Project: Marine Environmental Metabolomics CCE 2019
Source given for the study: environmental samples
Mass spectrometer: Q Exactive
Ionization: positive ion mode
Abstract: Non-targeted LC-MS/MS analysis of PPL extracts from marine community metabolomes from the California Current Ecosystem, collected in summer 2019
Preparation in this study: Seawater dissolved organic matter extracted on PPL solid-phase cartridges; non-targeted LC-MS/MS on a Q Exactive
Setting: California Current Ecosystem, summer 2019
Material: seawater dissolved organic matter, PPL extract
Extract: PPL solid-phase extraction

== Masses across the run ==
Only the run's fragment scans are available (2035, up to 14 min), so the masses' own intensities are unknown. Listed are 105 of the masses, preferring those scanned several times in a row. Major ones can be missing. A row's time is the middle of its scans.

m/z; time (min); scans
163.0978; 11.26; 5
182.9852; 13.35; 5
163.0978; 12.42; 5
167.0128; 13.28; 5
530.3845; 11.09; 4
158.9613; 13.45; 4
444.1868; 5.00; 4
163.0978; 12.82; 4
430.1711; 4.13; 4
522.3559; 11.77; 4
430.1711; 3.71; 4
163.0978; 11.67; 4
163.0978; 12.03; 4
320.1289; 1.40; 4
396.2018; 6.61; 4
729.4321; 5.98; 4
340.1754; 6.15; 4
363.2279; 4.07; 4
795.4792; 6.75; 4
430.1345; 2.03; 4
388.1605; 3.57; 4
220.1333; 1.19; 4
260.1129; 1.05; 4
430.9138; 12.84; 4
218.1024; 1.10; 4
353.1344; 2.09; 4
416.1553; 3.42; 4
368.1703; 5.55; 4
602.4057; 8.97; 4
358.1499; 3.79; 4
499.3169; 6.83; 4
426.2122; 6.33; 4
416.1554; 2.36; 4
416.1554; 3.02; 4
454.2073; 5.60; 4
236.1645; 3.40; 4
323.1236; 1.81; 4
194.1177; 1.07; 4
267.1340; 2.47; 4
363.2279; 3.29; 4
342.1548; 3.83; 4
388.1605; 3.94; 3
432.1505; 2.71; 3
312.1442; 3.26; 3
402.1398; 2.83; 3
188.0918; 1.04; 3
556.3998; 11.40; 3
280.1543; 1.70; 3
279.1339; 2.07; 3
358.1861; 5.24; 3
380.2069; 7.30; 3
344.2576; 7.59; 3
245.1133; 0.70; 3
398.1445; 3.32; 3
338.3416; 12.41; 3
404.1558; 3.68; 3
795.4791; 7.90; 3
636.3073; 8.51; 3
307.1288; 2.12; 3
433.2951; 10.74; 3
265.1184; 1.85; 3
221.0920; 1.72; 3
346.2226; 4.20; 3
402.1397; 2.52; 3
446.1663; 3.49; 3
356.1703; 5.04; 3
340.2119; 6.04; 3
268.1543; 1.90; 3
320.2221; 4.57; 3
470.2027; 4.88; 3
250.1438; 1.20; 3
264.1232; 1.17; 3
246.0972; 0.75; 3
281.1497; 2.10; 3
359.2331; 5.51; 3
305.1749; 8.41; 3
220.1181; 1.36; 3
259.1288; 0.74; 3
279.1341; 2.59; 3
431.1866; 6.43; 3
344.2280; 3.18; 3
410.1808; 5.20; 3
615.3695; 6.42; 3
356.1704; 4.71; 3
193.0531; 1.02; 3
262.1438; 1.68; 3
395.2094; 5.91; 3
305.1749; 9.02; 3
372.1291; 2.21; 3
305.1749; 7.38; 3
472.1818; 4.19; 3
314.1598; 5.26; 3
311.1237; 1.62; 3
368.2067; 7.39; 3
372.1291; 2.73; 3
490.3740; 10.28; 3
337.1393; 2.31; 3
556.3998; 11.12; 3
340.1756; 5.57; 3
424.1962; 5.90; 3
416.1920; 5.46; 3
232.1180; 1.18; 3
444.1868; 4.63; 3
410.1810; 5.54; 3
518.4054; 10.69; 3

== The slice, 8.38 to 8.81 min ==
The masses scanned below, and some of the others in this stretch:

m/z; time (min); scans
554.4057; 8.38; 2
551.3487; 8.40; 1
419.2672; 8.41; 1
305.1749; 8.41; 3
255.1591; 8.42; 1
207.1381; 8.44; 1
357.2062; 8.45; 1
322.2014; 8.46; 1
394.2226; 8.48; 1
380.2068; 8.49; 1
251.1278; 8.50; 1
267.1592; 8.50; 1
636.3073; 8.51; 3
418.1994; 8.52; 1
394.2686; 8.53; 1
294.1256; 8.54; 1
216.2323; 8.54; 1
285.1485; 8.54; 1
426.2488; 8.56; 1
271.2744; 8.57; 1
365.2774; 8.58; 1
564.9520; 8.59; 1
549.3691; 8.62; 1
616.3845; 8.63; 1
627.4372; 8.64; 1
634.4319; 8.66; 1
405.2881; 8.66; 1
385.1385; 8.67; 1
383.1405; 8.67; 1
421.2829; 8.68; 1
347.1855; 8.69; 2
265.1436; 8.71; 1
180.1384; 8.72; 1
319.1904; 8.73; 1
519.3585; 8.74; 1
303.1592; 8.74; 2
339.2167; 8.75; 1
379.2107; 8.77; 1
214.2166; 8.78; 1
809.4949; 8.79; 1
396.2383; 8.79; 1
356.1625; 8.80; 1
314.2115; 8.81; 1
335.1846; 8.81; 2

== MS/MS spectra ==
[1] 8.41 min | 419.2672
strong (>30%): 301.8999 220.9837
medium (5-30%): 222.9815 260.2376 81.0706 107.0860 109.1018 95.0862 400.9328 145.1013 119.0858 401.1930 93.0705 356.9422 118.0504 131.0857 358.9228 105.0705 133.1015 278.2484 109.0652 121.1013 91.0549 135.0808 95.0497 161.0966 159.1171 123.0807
Low-mass fragments fit 159.1171 C12H15+, 135.0808 C9H11O+, 133.1015 C10H13+, 131.0857 C10H11+, 123.0807 C8H11O+, 121.1013 C9H13+, 119.0858 C9H11+, 118.0504 C4H8NO3+, 109.1018 C8H13+, 109.0652 C7H9O+, 107.0860 C8H11+, 105.0705 C8H9+, 95.0862 C7H11+, 95.0497 C6H7O+, 93.0705 C7H9+, 91.0549 C7H7+, 81.0706 C6H9+.

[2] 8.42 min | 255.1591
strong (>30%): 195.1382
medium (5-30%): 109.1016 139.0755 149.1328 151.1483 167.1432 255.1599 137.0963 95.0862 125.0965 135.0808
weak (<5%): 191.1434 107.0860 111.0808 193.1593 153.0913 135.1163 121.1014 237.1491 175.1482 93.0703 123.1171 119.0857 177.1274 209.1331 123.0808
The ion is C14H23O4+. Estimated probability 0.99.
Annotated peaks:
255.1599 = C14H23O4+ precursor
195.1382 = C12H19O2+ (C2H4O2 lost)
191.1434 = C13H19O+ (CH2O2 + H2O lost)
167.1432 = C11H19O+ (C3H4O3 lost)
151.1483 = C11H19+
149.1328 = C11H17+
139.0755 = C8H11O2+
137.0963 = C9H13O+
135.0808 = C9H11O+
125.0965 = C8H13O+
109.1016 = C8H13+
107.0860 = C8H11+
95.0862 = C7H11+

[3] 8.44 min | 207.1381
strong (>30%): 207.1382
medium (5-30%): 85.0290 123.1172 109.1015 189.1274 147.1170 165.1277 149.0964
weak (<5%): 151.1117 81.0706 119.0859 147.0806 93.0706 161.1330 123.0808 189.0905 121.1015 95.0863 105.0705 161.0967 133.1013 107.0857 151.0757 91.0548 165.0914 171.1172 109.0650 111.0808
The ion is C13H19O2+. Estimated probability 0.99.
Annotated peaks:
207.1382 = C13H19O2+ precursor
189.1274 = C13H17O+ (H2O lost)
171.1172 = C13H15+ (2 H2O lost)
165.1277 = C11H17O+ (C2H2O lost)
165.0914 = C10H13O2+ (C3H6 lost)
161.1330 = C12H17+ (CH2O2 lost)
161.0967 = C11H13O+ (C2H6O lost)
151.1117 = C10H15O+ (C3H4O lost)
151.0757 = C9H11O2+ (C4H8 lost)
149.0964 = C10H13O+ (C3H6O lost)
147.1170 = C11H15+ (C2H4O2 lost)
147.0806 = C10H11O+ (C3H8O lost)
133.1013 = C10H13+ (C3H6O2 lost)
123.1172 = C9H15+ (C4H4O2 lost)
123.0808 = C8H11O+ (C5H8O lost)
121.1015 = C9H13+ (C4H6O2 lost)
119.0859 = C9H11+ (C4H8O2 lost)
111.0808 = C7H11O+ (C6H8O lost)
109.1015 = C8H13+ (C5H6O2 lost)
109.0650 = C7H9O+ (C6H10O lost)
107.0857 = C8H11+
105.0705 = C8H9+
95.0863 = C7H11+
93.0706 = C7H9+
91.0548 = C7H7+
85.0290 = C4H5O2+
81.0706 = C6H9+

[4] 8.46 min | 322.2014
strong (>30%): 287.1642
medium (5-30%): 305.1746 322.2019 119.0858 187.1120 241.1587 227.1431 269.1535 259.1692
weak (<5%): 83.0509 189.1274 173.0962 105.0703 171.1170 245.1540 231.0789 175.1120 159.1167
Ion C18H28NO4+, likely [M+NH4]+ of C18H24O4; structure open. Estimated probability 0.99.
Candidates for C18H24O4 [M+NH4]+, with the chance of each:
CC1=CC(=O)C(C)(CCC(=O)O)C2C3CC4CC12CC4(C)O3: 14%
CC(C=CC1(O)C(C)=C(C2CC2)C(=O)CC1(C)C)=CC(=O)O: 13%
C=CCC1=C(C)C(O)(C=CC(C)=CC(=O)O)C(C)(C)CC1=O: 6%
CC12CCC34CC3(CC(=O)O)C(=O)CCC4C1(C)CCC2=O: 6%
something else: 61%
Annotated peaks:
322.2019 = C18H28NO4+ precursor
287.1642 = C18H23O3+ (H2O + NH3 lost)
259.1692 = C17H23O2+ (CH5NO2 lost)
241.1587 = C17H21O+
227.1431 = C16H19O+
187.1120 = C13H15O+
119.0858 = C9H11+

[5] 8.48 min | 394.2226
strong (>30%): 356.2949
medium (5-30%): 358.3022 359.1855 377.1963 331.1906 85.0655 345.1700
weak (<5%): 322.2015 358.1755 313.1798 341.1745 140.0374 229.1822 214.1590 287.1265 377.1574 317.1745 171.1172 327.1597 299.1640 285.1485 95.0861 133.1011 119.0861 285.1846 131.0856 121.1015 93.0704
Ion C21H32NO6+, likely [M+NH4]+ of C21H28O6; structure open. Much of the strong signal is not assigned to this ion.

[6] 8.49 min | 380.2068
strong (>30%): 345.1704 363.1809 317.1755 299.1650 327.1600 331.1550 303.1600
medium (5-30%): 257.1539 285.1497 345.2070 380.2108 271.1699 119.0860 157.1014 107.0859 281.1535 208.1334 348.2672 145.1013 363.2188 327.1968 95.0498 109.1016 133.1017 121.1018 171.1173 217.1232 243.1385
Ion C20H30NO6+, likely [M+NH4]+ of C20H26O6; structure open. Estimated probability 0.95.
Annotated peaks:
380.2108 = C20H30NO6+ precursor
363.1809 = C20H27O6+ (NH3 lost)
345.1704 = C20H25O5+ (H2O + NH3 lost)
331.1550 = C19H23O5+
327.1600 = C20H23O4+ (2 H2O + NH3 lost)
317.1755 = C19H25O4+ (CH5NO2 lost)
303.1600 = C18H23O4+ (C2H7NO2 lost)
299.1650 = C19H23O3+
285.1497 = C18H21O3+
271.1699 = C18H23O2+
257.1539 = C17H21O2+
243.1385 = C16H19O2+
217.1232 = C14H17O2+
208.1334 = C12H18NO2+
171.1173 = C13H15+
157.1014 = C12H13+
133.1017 = C10H13+
121.1018 = C9H13+
119.0860 = C9H11+
109.1016 = C8H13+
107.0859 = C8H11+
95.0498 = C6H7O+

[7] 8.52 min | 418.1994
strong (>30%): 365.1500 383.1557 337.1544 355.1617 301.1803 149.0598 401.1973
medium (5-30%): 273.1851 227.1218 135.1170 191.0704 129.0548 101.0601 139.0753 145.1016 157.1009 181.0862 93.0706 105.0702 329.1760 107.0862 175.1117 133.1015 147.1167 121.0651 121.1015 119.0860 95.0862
Low-mass fragments fit 135.1170 C10H15+, 133.1015 C10H13+, 129.0548 C6H9O3+, 121.1015 C9H13+, 121.0651 C8H9O+, 119.0860 C9H11+, 107.0862 C8H11+, 105.0702 C8H9+, 101.0601 C5H9O2+, 95.0862 C7H11+, 93.0706 C7H9+.

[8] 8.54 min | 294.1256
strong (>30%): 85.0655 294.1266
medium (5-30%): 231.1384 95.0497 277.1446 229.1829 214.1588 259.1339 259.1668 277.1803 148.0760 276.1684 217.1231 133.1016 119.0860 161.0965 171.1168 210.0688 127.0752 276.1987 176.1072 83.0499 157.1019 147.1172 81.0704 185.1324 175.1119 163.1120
Low-mass fragments fit 163.1120 C11H15O+, 157.1019 C12H13+, 147.1172 C11H15+, 133.1016 C10H13+, 119.0860 C9H11+, 95.0497 C6H7O+, 85.0655 C5H9O+, 83.0499 C5H7O+, 81.0704 C6H9+. Ranked ion formulas (unconfirmed): C16H21ClNO2+, score 0.50.

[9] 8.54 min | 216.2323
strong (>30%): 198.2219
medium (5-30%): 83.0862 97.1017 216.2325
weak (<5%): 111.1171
Tentatively the lipid SPB 13:0;O (C13H29NO, [M+H]+). Estimated probability 0.59.
Annotated peaks:
216.2325 = C13H30NO+ precursor
198.2219 = C13H28N+ (H2O lost)
97.1017 = C7H13+
83.0862 = C6H11+

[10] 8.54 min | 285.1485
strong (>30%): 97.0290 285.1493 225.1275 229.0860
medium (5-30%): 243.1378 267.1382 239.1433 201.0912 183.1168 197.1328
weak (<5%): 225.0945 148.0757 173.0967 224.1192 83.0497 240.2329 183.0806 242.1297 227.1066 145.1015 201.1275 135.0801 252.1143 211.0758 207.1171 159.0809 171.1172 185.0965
The ion is C18H21O3+. Estimated probability 1.00.
Annotated peaks:
285.1493 = C18H21O3+ precursor
267.1382 = C18H19O2+ (H2O lost)
239.1433 = C17H19O+ (CH2O2 lost)
229.0860 = C14H13O3+ (C4H8 lost)
225.1275 = C16H17O+ (C2H4O2 lost)
201.0912 = C13H13O2+ (C5H8O lost)
197.1328 = C15H17+ (C3H4O3 lost)
183.1168 = C14H15+
97.0290 = C5H5O2+

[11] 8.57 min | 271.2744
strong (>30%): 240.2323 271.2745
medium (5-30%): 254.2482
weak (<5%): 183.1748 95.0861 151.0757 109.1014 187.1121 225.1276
Tentatively N-[3-(methylamino)propyl]dodecanamide, CCCCCCCCCCCC(=O)NCCCNC or a related isomer (C16H34N2O, [M+H]+). Estimated probability 0.65.
Annotated peaks:
271.2745 = C16H35N2O+ precursor
254.2482 = C16H32NO+ (NH3 lost)
240.2323 = C15H30NO+ (CH5N lost)

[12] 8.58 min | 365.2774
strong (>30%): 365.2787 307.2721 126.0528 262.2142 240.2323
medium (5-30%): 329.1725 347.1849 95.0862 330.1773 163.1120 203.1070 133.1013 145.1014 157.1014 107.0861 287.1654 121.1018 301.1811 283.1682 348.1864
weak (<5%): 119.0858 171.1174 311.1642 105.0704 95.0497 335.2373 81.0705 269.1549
[M+Na]+ of C19H38N2O3; probably Lauramidopropyl betaine, CCCCCCCCCCCC(=O)NCCC[N+](C)(C)CC(=O)[O-] or a near isomer. Estimated probability 0.85. Class: Carboxylic acids and derivatives.
Annotated peaks:
365.2787 = C19H38N2NaO3+ precursor
307.2721 = C17H36N2NaO+ (C2H2O2 lost)
262.2142 = C15H29NNaO+
240.2323 = C15H30NO+
171.1174 = C13H15+
163.1120 = C11H15O+
157.1014 = C12H13+
133.1013 = C10H13+
126.0528 = C4H9NNaO2+
121.1018 = C9H13+
119.0858 = C9H11+
107.0861 = C8H11+
105.0704 = C8H9+
95.0862 = C7H11+
95.0497 = C6H7O+
81.0705 = C6H9+

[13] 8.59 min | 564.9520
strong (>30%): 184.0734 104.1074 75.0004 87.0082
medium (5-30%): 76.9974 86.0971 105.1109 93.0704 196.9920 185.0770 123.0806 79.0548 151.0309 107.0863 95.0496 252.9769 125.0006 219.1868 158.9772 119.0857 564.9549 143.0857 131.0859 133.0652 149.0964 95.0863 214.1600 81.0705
Low-mass fragments fit 149.0964 C10H13O+, 143.0857 C11H11+, 131.0859 C10H11+, 123.0806 C8H11O+, 119.0857 C9H11+, 107.0863 C8H11+, 104.1074 C5H14NO+, 95.0863 C7H11+, 95.0496 C6H7O+, 93.0704 C7H9+, 87.0082 C3H3O3+, 86.0971 C5H12N+, 81.0705 C6H9+, 79.0548 C6H7+.

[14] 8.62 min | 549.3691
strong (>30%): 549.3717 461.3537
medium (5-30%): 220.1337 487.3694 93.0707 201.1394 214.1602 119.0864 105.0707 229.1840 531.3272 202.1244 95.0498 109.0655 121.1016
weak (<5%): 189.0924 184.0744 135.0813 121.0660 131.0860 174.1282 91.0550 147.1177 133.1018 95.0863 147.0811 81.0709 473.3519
Low-mass fragments fit 174.1282 C12H16N+, 147.1177 C11H15+, 135.0813 C9H11O+, 133.1018 C10H13+, 131.0860 C10H11+, 121.1016 C9H13+, 119.0864 C9H11+, 109.0655 C7H9O+, 105.0707 C8H9+, 95.0863 C7H11+, 95.0498 C6H7O+, 93.0707 C7H9+, 91.0550 C7H7+.

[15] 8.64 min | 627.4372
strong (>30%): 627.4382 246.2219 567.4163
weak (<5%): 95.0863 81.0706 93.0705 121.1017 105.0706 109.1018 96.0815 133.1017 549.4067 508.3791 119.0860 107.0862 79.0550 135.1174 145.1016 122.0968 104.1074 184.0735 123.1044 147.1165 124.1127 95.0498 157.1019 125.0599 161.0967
Ranked ion formulas (unconfirmed): C37H59N2O6+, score 0.62. Assuming C37H59N2O6+: assigned ions: 567.4163 C35H55N2O4+, 549.4067 C35H53N2O3+, 508.3791 C33H50NO3+, 246.2219 C17H28N+, 133.1017 C10H13+, 121.1017 C9H13+, 109.1018 C8H13+, 105.0706 C8H9+, 96.0815 C6H10N+, 95.0863 C7H11+, 93.0705 C7H9+, 81.0706 C6H9+.

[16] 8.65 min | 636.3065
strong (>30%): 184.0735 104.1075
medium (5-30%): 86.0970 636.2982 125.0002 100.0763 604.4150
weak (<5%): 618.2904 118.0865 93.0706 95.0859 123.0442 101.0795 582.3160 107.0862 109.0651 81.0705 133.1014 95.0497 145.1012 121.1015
Low-mass fragments fit 104.1075 C5H14NO+, 100.0763 C5H10NO+, 86.0970 C5H12N+. Ranked ion formulas (unconfirmed): C38H42N3O6+, score 0.27.

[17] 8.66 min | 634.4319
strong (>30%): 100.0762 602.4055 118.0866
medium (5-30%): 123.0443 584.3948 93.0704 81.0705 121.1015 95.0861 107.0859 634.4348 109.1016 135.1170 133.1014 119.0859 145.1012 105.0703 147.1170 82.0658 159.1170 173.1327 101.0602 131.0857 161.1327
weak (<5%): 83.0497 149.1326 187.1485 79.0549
Ion C36H60NO8+, likely [M+H]+ of C36H59NO8; structure open. Estimated probability 0.79.
Annotated peaks:
634.4348 = C36H60NO8+ precursor
602.4055 = C35H56NO7+ (CH4O lost)
584.3948 = C35H54NO6+
187.1485 = C14H19+
173.1327 = C13H17+
161.1327 = C12H17+
159.1170 = C12H15+
149.1326 = C11H17+
147.1170 = C11H15+
135.1170 = C10H15+
133.1014 = C10H13+
131.0857 = C10H11+
123.0443 = C7H7O2+
121.1015 = C9H13+
119.0859 = C9H11+
118.0866 = C5H12NO2+
109.1016 = C8H13+
107.0859 = C8H11+
105.0703 = C8H9+
101.0602 = C5H9O2+
100.0762 = C5H10NO+
95.0861 = C7H11+
93.0704 = C7H9+
83.0497 = C5H7O+
82.0658 = C5H8N+
81.0705 = C6H9+
79.0549 = C6H7+

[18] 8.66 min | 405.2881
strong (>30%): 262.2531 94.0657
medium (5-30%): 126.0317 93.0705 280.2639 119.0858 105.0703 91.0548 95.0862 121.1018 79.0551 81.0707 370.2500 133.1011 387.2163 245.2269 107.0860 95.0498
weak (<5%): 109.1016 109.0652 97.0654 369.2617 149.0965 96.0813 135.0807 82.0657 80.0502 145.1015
Ion formula probably C20H42N2O4P+. Estimated probability 0.54.
Candidates for C20H41N2O4P [M+H]+, with the chance of each:
CCCCCCCCCC=CCCC=CC(O)C(N)COP(=O)(O)CCN (in silico): 13%
something else: 87%
Annotated peaks:
280.2639 = C18H34NO+
262.2531 = C18H32N+
245.2269 = C18H29+
149.0965 = C10H13O+
135.0807 = C9H11O+
133.1011 = C10H13+
126.0317 = C2H9NO3P+
121.1018 = C9H13+
119.0858 = C9H11+
109.1016 = C8H13+
109.0652 = C7H9O+
107.0860 = C8H11+
105.0703 = C8H9+
97.0654 = C6H9O+
96.0813 = C6H10N+
95.0862 = C7H11+
95.0498 = C6H7O+
94.0657 = C6H8N+
93.0705 = C7H9+
91.0548 = C7H7+
81.0707 = C6H9+
79.0551 = C6H7+

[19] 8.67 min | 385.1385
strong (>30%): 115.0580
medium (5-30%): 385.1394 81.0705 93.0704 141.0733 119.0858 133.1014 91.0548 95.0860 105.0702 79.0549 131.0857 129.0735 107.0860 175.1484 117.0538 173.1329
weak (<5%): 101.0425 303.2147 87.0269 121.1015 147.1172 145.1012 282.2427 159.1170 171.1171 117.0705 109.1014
Low-mass fragments fit 173.1329 C13H17+, 133.1014 C10H13+, 131.0857 C10H11+, 119.0858 C9H11+, 107.0860 C8H11+, 105.0702 C8H9+, 95.0860 C7H11+, 93.0704 C7H9+, 91.0548 C7H7+, 81.0705 C6H9+, 79.0549 C6H7+. Ranked ion formulas (unconfirmed): C23H26ClOS+, score 0.17.

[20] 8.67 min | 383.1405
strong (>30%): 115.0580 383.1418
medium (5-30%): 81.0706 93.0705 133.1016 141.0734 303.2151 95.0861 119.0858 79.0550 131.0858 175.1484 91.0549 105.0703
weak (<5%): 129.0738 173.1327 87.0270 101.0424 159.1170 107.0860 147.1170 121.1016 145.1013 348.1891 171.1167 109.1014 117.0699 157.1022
Low-mass fragments fit 133.1016 C10H13+, 131.0858 C10H11+, 119.0858 C9H11+, 105.0703 C8H9+, 95.0861 C7H11+, 93.0705 C7H9+, 91.0549 C7H7+, 81.0706 C6H9+.

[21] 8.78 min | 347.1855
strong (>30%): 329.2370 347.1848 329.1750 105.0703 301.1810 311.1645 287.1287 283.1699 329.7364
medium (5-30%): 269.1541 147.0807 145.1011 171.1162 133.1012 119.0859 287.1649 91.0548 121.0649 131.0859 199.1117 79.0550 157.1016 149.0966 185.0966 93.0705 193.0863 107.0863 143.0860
The ion is C20H27O5+. Estimated probability 1.00.
Annotated peaks:
347.1848 = C20H27O5+ precursor
329.1750 = C20H25O4+ (H2O lost)
311.1645 = C20H23O3+ (2 H2O lost)
301.1810 = C19H25O3+ (CH2O2 lost)
287.1649 = C18H23O3+ (C2H4O2 lost)
287.1287 = C17H19O4+ (C3H8O lost)
283.1699 = C19H23O2+ (CH2O2 + H2O lost)
269.1541 = C18H21O2+ (C2H6O3 lost)
199.1117 = C14H15O+
193.0863 = C11H13O3+
185.0966 = C13H13O+
157.1016 = C12H13+
149.0966 = C10H13O+
147.0807 = C10H11O+
143.0860 = C11H11+
133.1012 = C10H13+
131.0859 = C10H11+
121.0649 = C8H9O+
119.0859 = C9H11+
107.0863 = C8H11+
105.0703 = C8H9+
93.0705 = C7H9+
91.0548 = C7H7+
79.0550 = C6H7+

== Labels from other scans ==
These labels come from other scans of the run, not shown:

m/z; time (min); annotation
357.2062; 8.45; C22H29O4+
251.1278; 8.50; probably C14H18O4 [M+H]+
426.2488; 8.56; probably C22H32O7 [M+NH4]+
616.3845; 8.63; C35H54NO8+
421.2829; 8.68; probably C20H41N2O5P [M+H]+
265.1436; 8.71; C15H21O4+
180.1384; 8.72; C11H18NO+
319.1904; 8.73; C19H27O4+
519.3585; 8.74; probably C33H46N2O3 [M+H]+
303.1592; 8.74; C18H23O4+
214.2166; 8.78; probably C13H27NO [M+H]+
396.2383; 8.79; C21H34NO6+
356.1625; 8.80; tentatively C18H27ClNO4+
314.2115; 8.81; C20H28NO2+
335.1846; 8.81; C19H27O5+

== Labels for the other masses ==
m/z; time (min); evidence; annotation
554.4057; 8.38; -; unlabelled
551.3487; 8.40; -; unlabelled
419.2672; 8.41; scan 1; unlabelled
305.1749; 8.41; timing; probably [M+H]+ of the molecule that gives 322.2014 (C18H24O4)
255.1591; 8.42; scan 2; C14H23O4+
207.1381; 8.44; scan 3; C13H19O2+
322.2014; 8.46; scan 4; probably C18H24O4 [M+NH4]+
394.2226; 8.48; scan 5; probably C21H28O6 [M+NH4]+ (the spectrum may be mixed)
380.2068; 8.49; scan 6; probably C20H26O6 [M+NH4]+
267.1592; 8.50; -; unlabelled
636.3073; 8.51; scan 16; unlabelled
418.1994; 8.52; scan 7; unlabelled
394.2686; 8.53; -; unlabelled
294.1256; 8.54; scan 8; unlabelled
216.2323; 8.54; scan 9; tentatively SPB 13:0;O, C13H29NO [M+H]+
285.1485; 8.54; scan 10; C18H21O3+
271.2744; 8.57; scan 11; tentatively N-[3-(methylamino)propyl]dodecanamide or an isomer, C16H34N2O [M+H]+, usually a lab contaminant
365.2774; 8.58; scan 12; likely Lauramidopropyl betaine or an isomer, C19H38N2O3 [M+Na]+, usually a lab contaminant
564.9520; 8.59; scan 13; unlabelled
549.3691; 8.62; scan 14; unlabelled
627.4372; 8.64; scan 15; unlabelled
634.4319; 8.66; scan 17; probably C36H59NO8 [M+H]+
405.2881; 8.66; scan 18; tentatively C20H42N2O4P+
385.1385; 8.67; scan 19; unlabelled
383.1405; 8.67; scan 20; unlabelled
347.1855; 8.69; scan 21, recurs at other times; C20H27O5+ (perhaps background, or a peak's tail)
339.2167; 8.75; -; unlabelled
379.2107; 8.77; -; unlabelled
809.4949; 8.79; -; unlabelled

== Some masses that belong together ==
- At 8.46 min, 2 masses probably come from one molecule, C18H24O4: 322.2014 [M+NH4]+ and 305.1749 [M+H]+.